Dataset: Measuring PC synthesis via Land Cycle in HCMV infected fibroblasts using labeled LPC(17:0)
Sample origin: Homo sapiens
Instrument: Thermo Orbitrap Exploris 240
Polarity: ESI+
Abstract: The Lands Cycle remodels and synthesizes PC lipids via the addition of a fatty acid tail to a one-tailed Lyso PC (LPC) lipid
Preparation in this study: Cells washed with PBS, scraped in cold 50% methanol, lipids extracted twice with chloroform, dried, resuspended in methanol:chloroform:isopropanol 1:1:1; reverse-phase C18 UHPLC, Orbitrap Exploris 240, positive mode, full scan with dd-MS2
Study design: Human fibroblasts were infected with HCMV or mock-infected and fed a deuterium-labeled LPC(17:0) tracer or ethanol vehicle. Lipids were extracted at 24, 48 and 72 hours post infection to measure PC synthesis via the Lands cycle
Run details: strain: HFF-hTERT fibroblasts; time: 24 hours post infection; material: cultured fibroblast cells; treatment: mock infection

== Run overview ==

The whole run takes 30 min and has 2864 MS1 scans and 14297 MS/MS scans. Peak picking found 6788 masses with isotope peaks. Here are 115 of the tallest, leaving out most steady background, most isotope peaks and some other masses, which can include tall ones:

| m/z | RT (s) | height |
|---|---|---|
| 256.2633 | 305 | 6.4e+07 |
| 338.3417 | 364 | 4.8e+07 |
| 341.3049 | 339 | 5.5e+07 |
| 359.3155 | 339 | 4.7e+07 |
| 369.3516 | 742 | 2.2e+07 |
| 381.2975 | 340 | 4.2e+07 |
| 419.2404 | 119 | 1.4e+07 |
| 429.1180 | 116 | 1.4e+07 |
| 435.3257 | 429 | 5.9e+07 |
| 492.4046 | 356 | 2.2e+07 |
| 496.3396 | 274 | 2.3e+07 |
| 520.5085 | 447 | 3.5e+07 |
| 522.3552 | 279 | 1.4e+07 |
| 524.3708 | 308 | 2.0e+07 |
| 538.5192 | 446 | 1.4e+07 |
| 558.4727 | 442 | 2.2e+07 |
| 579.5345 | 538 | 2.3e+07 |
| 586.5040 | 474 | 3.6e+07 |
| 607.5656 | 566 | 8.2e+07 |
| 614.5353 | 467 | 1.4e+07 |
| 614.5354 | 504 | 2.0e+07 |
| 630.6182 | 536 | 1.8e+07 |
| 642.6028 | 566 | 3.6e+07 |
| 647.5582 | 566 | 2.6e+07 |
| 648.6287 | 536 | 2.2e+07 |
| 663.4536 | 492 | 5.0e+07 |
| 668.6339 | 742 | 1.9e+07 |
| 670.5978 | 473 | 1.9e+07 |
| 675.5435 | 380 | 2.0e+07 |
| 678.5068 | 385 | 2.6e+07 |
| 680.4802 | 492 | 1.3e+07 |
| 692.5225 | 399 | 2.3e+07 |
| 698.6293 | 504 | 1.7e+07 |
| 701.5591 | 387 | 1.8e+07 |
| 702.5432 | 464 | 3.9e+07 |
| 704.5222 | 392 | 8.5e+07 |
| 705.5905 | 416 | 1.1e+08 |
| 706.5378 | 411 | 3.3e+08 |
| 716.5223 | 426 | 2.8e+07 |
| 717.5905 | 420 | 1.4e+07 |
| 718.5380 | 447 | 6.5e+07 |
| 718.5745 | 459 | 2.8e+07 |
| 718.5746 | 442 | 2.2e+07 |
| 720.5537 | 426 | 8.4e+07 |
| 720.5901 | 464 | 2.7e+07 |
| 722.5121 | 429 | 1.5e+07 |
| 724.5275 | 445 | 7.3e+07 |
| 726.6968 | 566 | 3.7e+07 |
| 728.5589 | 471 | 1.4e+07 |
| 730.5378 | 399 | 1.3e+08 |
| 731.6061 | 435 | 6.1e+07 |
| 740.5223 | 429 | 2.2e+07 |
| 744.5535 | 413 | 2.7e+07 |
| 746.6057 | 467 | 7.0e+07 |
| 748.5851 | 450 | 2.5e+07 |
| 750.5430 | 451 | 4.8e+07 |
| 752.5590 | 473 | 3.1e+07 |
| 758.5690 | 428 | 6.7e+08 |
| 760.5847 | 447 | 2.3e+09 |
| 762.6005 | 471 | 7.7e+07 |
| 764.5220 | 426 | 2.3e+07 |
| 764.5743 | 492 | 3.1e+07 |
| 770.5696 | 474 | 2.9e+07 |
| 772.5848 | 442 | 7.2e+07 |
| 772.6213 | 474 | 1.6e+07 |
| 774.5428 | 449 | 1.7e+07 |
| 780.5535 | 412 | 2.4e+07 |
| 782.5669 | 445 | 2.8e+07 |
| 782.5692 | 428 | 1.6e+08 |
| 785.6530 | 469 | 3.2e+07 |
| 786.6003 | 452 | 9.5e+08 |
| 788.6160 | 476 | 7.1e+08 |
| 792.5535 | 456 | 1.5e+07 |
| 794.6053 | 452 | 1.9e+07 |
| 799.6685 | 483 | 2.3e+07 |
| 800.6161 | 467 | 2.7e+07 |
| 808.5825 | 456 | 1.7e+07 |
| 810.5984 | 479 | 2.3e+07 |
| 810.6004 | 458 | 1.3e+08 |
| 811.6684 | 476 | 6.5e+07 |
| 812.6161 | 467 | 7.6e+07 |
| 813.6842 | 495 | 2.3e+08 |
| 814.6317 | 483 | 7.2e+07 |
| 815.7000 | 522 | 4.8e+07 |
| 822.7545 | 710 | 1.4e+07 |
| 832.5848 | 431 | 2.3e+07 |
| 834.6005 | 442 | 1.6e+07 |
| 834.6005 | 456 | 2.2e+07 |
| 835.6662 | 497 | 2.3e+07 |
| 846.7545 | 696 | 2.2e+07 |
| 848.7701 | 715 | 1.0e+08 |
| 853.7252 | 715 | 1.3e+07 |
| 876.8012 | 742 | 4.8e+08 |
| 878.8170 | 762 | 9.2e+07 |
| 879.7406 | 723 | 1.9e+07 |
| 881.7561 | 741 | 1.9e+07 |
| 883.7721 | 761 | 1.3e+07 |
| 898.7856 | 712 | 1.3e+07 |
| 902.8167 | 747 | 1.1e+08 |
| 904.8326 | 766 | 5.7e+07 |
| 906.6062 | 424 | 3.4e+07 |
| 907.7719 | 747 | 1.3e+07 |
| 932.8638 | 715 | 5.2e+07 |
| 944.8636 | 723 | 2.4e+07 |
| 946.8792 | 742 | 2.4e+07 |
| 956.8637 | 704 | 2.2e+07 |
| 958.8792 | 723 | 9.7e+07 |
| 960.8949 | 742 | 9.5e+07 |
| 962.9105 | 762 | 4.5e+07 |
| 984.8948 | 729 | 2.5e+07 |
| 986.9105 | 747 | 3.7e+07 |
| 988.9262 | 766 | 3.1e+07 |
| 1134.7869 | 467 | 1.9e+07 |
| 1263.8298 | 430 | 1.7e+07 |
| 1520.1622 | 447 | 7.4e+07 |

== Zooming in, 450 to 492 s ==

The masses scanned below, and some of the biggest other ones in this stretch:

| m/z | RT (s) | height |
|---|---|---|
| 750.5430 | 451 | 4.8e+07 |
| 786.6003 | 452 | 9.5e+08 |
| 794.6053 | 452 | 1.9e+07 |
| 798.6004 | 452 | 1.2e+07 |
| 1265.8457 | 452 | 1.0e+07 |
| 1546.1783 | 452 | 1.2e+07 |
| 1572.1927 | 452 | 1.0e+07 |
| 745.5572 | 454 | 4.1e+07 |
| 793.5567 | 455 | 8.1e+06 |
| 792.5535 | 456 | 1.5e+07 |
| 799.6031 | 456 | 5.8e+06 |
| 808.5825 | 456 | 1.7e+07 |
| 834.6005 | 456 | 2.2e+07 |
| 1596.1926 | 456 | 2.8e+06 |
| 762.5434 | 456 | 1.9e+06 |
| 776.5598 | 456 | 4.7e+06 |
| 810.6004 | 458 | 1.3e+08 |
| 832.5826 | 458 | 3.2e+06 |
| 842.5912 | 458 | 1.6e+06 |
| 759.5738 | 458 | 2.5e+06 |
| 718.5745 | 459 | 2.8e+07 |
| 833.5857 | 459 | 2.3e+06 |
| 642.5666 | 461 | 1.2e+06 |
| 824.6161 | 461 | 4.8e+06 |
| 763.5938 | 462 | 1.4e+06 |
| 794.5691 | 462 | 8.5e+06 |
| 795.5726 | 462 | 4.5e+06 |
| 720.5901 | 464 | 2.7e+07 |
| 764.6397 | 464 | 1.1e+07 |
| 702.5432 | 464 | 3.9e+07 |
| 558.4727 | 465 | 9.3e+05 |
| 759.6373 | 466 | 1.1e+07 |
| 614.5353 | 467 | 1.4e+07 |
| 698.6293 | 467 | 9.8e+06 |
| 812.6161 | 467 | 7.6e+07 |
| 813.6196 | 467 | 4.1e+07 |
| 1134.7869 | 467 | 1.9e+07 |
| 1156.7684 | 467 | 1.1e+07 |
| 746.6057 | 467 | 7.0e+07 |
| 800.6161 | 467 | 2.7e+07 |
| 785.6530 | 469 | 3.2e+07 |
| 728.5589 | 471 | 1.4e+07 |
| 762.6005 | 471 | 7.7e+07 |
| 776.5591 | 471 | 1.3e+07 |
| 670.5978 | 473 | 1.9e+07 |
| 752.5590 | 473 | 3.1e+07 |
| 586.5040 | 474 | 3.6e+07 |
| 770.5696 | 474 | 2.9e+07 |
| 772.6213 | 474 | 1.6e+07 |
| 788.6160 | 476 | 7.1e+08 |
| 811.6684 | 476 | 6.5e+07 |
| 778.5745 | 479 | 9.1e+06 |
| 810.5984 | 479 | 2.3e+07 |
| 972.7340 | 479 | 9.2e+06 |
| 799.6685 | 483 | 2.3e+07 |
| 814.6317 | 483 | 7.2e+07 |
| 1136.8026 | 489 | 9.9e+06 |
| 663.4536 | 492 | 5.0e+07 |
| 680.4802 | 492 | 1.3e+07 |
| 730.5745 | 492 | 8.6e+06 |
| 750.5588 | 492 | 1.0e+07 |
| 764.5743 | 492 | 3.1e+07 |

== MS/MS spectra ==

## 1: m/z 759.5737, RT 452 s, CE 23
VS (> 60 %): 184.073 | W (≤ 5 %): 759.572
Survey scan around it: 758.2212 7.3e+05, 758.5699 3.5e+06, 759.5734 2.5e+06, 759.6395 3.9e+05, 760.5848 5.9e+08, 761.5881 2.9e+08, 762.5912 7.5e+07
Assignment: Likely the lipid PC 34:2 (C42H80NO8P, [M+H]+). The selected precursor is its M+1 isotope peak.

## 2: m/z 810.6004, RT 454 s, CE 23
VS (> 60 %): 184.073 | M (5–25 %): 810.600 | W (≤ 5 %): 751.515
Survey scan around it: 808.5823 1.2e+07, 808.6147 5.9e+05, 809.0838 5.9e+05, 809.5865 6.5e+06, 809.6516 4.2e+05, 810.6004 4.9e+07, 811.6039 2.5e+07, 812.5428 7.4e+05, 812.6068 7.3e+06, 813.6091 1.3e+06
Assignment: [M+H]+ of PC 38:4, C46H84NO8P.
Peak assignments: m/z 184.073 C5H15NO4P+; m/z 810.600 C46H85NO8P+ precursor

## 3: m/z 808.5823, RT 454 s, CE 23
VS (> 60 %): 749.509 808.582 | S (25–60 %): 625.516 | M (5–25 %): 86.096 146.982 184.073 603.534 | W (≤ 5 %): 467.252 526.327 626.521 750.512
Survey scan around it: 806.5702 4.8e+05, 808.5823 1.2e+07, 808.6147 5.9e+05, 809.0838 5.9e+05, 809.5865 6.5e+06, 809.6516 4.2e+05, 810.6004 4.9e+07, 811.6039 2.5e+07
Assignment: Tentative composition C44H84NNaO8P+. Likely class: Glycerophospholipids.
Peak assignments: m/z 86.096 C5H12N+; m/z 146.982 C2H5NaO4P+; m/z 749.509 C41H75NaO8P+; m/z 808.582 C44H84NNaO8P+ precursor

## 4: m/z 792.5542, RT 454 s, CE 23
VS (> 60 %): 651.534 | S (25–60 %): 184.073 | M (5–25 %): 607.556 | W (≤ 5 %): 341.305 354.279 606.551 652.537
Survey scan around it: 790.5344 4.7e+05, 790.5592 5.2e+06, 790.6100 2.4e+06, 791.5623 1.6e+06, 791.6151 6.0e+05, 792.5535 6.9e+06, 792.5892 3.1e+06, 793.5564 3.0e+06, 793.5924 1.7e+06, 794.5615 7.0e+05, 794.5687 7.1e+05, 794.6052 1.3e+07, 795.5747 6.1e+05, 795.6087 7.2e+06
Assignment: Tentative composition C43H80NNaO8P+.

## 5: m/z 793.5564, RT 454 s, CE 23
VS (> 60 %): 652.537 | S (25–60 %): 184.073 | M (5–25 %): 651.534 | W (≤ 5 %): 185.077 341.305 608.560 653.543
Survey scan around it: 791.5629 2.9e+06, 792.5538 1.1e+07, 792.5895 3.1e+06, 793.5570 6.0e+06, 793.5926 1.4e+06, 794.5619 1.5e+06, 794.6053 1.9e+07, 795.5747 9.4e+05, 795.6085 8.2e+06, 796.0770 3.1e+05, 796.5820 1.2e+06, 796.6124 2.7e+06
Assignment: Ion formula C45H79NO8P+; adduct and structure open. The selected precursor is its M+1 isotope peak.

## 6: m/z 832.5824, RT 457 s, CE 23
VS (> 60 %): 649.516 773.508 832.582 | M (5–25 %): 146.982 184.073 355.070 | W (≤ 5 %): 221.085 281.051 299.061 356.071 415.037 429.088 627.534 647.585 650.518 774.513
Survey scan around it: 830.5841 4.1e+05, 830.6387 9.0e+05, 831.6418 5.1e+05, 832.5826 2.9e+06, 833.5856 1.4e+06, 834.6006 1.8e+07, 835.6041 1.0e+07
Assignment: Elutes with scan 2, and the two masses fit one molecule, C46H84NO8P, as [M+H]+ there and [M+Na]+ here. That would make the ion C46H84NNaO8P+.
Peak assignments: m/z 146.982 C2H5NaO4P+; m/z 627.534 C41H71O4+; m/z 773.508 C43H75NaO8P+; m/z 832.582 C46H84NNaO8P+ precursor

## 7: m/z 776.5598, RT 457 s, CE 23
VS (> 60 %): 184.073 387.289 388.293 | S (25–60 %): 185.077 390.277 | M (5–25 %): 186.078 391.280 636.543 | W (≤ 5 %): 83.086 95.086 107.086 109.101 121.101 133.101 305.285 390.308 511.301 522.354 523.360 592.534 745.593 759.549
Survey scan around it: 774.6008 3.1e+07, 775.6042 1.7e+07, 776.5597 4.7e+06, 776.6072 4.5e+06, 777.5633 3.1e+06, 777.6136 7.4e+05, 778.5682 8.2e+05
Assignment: Ion formula C45H79NO7P+; adduct and structure open. Likely class: Glycerophospholipids. A better scan would help confirm this.
Peak assignments: m/z 184.073 C5H15NO4P+; m/z 387.289 C25H39O3+; m/z 390.277 C20H41NO4P+

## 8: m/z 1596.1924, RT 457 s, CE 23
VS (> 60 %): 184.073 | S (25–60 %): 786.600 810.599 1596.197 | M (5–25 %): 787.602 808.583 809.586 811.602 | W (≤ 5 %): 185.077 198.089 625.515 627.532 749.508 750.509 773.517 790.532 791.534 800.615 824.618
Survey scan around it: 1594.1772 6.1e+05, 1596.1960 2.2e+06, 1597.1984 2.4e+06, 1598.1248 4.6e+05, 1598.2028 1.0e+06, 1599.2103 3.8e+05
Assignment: Tentative composition C90H169N2O16P2+.
Peak assignments: m/z 184.073 C5H15NO4P+; m/z 1596.197 C90H169N2O16P2+ precursor

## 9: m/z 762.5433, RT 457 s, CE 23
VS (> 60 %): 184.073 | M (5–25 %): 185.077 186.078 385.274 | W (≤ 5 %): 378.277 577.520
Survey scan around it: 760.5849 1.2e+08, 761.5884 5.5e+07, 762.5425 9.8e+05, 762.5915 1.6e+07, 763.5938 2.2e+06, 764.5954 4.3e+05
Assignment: Tentative composition C44H77NO7P+. Likely class: Glycerophospholipids. The spectrum may be mixed.
Peak assignments: m/z 184.073 C5H15NO4P+; m/z 385.274 C25H37O3+

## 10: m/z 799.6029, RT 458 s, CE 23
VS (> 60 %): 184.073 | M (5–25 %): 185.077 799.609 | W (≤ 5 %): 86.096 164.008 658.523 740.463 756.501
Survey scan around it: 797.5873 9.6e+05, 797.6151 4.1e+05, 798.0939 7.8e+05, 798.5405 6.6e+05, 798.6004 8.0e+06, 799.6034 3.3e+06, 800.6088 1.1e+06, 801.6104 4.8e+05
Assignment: Tentative composition C45H85NO8P+.

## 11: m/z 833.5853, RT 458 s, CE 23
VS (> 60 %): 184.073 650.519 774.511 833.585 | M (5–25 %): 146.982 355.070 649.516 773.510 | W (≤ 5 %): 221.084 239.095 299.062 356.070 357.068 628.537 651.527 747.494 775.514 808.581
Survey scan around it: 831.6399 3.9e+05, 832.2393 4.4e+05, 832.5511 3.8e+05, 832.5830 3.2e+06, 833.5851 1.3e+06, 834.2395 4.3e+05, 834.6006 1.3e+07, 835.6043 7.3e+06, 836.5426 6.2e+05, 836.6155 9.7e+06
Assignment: Tentative composition C46H84NNaO8P+. Likely class: Glycerophospholipids. The selected precursor is its M+1 isotope peak.

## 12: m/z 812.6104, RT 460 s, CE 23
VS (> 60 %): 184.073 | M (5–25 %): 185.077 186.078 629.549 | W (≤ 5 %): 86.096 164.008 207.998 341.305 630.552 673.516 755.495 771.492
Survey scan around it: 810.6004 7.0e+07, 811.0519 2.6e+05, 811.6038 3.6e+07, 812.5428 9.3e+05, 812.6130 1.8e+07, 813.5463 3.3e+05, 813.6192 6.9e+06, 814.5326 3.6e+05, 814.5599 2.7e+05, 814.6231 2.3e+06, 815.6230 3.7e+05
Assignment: Likely the lipid PC 38:4 (C46H84NO8P, [M+H]+). The selected precursor is its M+2 isotope peak.

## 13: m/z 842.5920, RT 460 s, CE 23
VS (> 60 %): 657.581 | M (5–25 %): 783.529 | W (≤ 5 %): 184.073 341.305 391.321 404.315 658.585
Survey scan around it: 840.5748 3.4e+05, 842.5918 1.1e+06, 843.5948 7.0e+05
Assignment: PS 40:3, C46H84NO10P, [M+H]+; phosphatidylserine by its class-specific fragments. Sum composition; the individual chains are not resolved.
Peak assignments: m/z 657.581 C43H77O4+

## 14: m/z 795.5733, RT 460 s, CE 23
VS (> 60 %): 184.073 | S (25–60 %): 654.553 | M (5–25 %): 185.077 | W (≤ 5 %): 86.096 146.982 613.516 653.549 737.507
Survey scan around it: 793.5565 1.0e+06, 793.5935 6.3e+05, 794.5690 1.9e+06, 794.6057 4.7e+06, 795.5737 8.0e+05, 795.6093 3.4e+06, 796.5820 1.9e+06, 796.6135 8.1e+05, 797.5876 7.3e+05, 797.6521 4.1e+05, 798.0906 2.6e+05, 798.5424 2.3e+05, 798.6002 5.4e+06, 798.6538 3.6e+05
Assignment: Ion formula C45H81NO8P+; adduct and structure open. Likely class: Glycerophospholipids. The selected precursor is its M+1 isotope peak. The spectrum may be mixed.

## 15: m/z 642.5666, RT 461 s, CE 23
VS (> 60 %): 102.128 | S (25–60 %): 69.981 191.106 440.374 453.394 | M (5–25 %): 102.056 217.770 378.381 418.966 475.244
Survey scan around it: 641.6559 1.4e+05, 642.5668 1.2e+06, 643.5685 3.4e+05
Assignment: Ion formula C38H76NO6+; adduct and structure open. Likely class: Glycerolipids. A better scan would help confirm this.
Peak assignments: m/z 191.106 C12H15O2+; m/z 440.374 C26H50NO4+; m/z 453.394 C28H53O4+

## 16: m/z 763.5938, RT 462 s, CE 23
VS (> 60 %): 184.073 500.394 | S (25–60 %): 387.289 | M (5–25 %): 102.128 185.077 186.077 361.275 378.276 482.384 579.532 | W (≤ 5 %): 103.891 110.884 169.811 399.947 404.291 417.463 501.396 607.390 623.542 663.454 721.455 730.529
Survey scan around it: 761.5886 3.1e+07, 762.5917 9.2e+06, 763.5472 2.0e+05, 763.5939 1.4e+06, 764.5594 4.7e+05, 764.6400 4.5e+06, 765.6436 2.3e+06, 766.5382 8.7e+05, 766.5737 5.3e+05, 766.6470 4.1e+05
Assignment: Ion formula C41H84N2O8P+; adduct and structure open. This ion alone may not settle the call.
Peak assignments: m/z 102.128 C6H16N+; m/z 184.073 C5H15NO4P+; m/z 361.275 C23H37O3+; m/z 378.276 C19H41NO4P+; m/z 387.289 C25H39O3+; m/z 482.384 C28H52NO5+

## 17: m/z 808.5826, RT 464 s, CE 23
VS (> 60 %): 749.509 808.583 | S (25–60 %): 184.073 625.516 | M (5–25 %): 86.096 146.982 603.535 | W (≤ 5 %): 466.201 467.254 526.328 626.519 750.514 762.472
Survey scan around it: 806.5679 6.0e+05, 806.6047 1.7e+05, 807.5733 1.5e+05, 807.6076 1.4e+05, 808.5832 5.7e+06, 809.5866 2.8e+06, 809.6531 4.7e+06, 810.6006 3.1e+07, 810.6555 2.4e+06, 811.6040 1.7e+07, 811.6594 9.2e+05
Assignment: Tentative composition C44H84NNaO8P+. Likely class: Glycerophospholipids. A better scan would help confirm this.
Peak assignments: m/z 86.096 C5H12N+; m/z 146.982 C2H5NaO4P+; m/z 603.535 C39H71O4+; m/z 749.509 C41H75NaO8P+; m/z 808.583 C44H84NNaO8P+ precursor

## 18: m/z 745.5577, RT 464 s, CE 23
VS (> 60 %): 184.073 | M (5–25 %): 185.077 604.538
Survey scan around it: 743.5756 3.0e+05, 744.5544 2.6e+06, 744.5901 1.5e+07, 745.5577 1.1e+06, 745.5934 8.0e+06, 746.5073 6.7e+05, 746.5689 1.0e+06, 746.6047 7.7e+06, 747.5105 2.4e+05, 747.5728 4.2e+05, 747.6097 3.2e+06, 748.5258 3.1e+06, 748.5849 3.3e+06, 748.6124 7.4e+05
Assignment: Ion formula C41H79NO8P+; adduct and structure open. Likely class: Glycerophospholipids. The selected precursor is its M+1 isotope peak. The spectrum may be mixed.

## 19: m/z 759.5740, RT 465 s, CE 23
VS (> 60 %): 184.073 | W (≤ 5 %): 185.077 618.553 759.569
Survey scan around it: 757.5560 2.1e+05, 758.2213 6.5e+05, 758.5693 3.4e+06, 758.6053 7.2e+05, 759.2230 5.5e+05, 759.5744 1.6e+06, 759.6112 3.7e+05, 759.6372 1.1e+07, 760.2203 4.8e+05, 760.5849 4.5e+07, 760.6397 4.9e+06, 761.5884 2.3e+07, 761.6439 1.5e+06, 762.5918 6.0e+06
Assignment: Likely the lipid PC 34:2 (C42H80NO8P, [M+H]+). The selected precursor is its M+1 isotope peak. The spectrum may be mixed.

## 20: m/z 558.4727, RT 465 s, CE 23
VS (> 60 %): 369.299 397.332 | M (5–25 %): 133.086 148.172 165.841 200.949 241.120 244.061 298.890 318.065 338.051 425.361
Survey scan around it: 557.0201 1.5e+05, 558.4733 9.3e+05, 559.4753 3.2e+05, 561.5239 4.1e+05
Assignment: Likely formula C32H60O6 ([M+NH4]+, ion C32H64NO6+). Likely class: Glycerolipids.
Peak assignments: m/z 369.299 C22H41O4+; m/z 397.332 C24H45O4+

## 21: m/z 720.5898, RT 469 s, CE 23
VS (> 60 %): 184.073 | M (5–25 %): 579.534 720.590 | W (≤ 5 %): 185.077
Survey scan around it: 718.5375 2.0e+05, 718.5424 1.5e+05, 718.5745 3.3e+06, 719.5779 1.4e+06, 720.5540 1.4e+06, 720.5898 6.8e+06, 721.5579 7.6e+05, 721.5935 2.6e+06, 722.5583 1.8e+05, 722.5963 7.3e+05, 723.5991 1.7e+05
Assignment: [M+H]+ of PC O-32:0, C40H82NO7P.
Peak assignments: m/z 184.073 C5H15NO4P+; m/z 579.534 C37H71O4+; m/z 720.590 C40H83NO7P+ precursor

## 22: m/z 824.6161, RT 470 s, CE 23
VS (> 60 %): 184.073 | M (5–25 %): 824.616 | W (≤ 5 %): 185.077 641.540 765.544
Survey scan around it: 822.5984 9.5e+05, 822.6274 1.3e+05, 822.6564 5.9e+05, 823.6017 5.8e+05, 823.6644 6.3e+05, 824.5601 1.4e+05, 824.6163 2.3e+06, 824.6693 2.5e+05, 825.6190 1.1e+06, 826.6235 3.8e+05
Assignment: Likely formula C47H86NO8P ([M+H]+, ion C47H87NO8P+). Likely class: Glycerophospholipids.
Peak assignments: m/z 184.073 C5H15NO4P+; m/z 824.616 C47H87NO8P+ precursor

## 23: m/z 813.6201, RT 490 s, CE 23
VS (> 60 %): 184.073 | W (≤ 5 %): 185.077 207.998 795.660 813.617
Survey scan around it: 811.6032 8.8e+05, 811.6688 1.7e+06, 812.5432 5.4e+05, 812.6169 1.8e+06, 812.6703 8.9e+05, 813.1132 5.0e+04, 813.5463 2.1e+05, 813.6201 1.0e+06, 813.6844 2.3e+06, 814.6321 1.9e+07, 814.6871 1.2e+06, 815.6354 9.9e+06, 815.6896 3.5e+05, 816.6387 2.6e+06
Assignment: Likely the lipid PC 38:3 (C46H86NO8P, [M+H]+). The selected precursor is its M+1 isotope peak. The spectrum may be mixed.

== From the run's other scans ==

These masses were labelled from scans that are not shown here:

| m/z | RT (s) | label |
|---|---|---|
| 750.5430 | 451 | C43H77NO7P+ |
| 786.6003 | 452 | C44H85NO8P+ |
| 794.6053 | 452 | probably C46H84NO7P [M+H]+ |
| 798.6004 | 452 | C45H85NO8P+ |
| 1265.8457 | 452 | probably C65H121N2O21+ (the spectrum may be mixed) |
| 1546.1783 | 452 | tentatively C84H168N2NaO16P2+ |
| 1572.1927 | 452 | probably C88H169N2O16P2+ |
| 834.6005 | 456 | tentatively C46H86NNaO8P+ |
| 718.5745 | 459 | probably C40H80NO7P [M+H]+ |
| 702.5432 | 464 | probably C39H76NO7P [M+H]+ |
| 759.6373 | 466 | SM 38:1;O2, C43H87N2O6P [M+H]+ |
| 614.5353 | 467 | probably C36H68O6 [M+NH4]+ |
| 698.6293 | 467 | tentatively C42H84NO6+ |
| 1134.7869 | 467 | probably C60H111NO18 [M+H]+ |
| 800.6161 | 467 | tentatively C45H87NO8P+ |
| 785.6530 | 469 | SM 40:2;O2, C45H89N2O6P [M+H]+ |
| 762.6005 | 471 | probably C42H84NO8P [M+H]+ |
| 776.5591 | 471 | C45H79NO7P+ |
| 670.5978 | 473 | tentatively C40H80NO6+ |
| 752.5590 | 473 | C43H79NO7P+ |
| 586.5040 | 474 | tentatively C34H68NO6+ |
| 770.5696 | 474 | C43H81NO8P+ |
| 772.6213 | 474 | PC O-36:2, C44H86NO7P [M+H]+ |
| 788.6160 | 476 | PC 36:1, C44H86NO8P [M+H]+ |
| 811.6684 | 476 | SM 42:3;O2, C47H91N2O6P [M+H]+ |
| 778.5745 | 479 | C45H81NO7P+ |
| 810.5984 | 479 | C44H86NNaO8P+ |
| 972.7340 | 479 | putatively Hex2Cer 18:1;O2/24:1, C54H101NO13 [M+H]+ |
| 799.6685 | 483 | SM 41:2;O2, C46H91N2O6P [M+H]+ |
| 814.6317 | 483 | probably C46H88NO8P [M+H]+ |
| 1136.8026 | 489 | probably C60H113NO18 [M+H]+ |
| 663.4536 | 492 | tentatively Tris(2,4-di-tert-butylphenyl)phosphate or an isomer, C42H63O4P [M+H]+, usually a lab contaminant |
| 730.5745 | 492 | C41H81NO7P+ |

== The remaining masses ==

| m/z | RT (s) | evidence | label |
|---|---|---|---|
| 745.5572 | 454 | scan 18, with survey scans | probably an isotope peak of 744.5538 |
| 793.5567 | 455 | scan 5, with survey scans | probably an isotope peak of 792.5535 |
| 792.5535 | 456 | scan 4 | tentatively C43H80NNaO8P+ |
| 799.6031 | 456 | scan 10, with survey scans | probably an isotope peak of 798.6004 |
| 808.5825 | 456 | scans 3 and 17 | tentatively C44H84NNaO8P+ |
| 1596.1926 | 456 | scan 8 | tentatively C90H169N2O16P2+ |
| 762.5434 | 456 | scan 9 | tentatively C44H77NO7P+ (the spectrum may be mixed) |
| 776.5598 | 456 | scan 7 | probably C45H79NO7P+ |
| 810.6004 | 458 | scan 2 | PC 38:4, C46H84NO8P [M+H]+ |
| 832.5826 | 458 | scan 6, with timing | probably [M+Na]+ of the molecule that gives 810.6004 (PC 38:4) |
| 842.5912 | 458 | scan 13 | PS 40:3, C46H84NO10P [M+H]+ |
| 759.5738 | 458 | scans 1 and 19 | perhaps an isotope peak of C42H81NO8P+ |
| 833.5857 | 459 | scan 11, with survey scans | probably an isotope peak of 832.5826 |
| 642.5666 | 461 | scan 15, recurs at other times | probably C38H76NO6+ (perhaps background, or a peak's tail) |
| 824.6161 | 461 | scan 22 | probably C47H86NO8P [M+H]+ |
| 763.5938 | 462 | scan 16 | probably C41H84N2O8P+ |
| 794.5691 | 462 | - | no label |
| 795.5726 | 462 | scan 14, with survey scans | probably an isotope peak of 794.5691 |
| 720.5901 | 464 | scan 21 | PC O-32:0, C40H82NO7P [M+H]+ |
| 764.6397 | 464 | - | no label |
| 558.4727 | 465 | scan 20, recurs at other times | probably C32H60O6 [M+NH4]+ (perhaps background, or a peak's tail) |
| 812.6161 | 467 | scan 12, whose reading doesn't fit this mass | no label |
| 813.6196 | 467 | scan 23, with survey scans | probably an isotope peak of 812.6161 |
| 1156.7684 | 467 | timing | probably [M+Na]+ of the molecule that gives 1134.7869 (C60H111NO18) |
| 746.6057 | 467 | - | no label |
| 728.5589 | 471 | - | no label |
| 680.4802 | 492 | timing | probably [M+NH4]+ of the molecule that gives 663.4536 (tentatively Tris(2,4-di-tert-butylphenyl)phosphate or an isomer), usually a lab contaminant |
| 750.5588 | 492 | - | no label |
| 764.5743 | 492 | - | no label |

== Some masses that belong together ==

- At 458 s, 2 masses probably come from one molecule, PC 38:4 (C46H84NO8P): 810.6004 [M+H]+ and 832.5826 [M+Na]+.
- At 467 s, 2 masses probably come from one molecule, C60H111NO18: 1134.7869 [M+H]+ and 1156.7684 [M+Na]+.
- At 492 s, 2 masses probably come from one molecule, tentatively Tris(2,4-di-tert-butylphenyl)phosphate or an isomer (C42H63O4P), usually a lab contaminant: 663.4536 [M+H]+ and 680.4802 [M+NH4]+.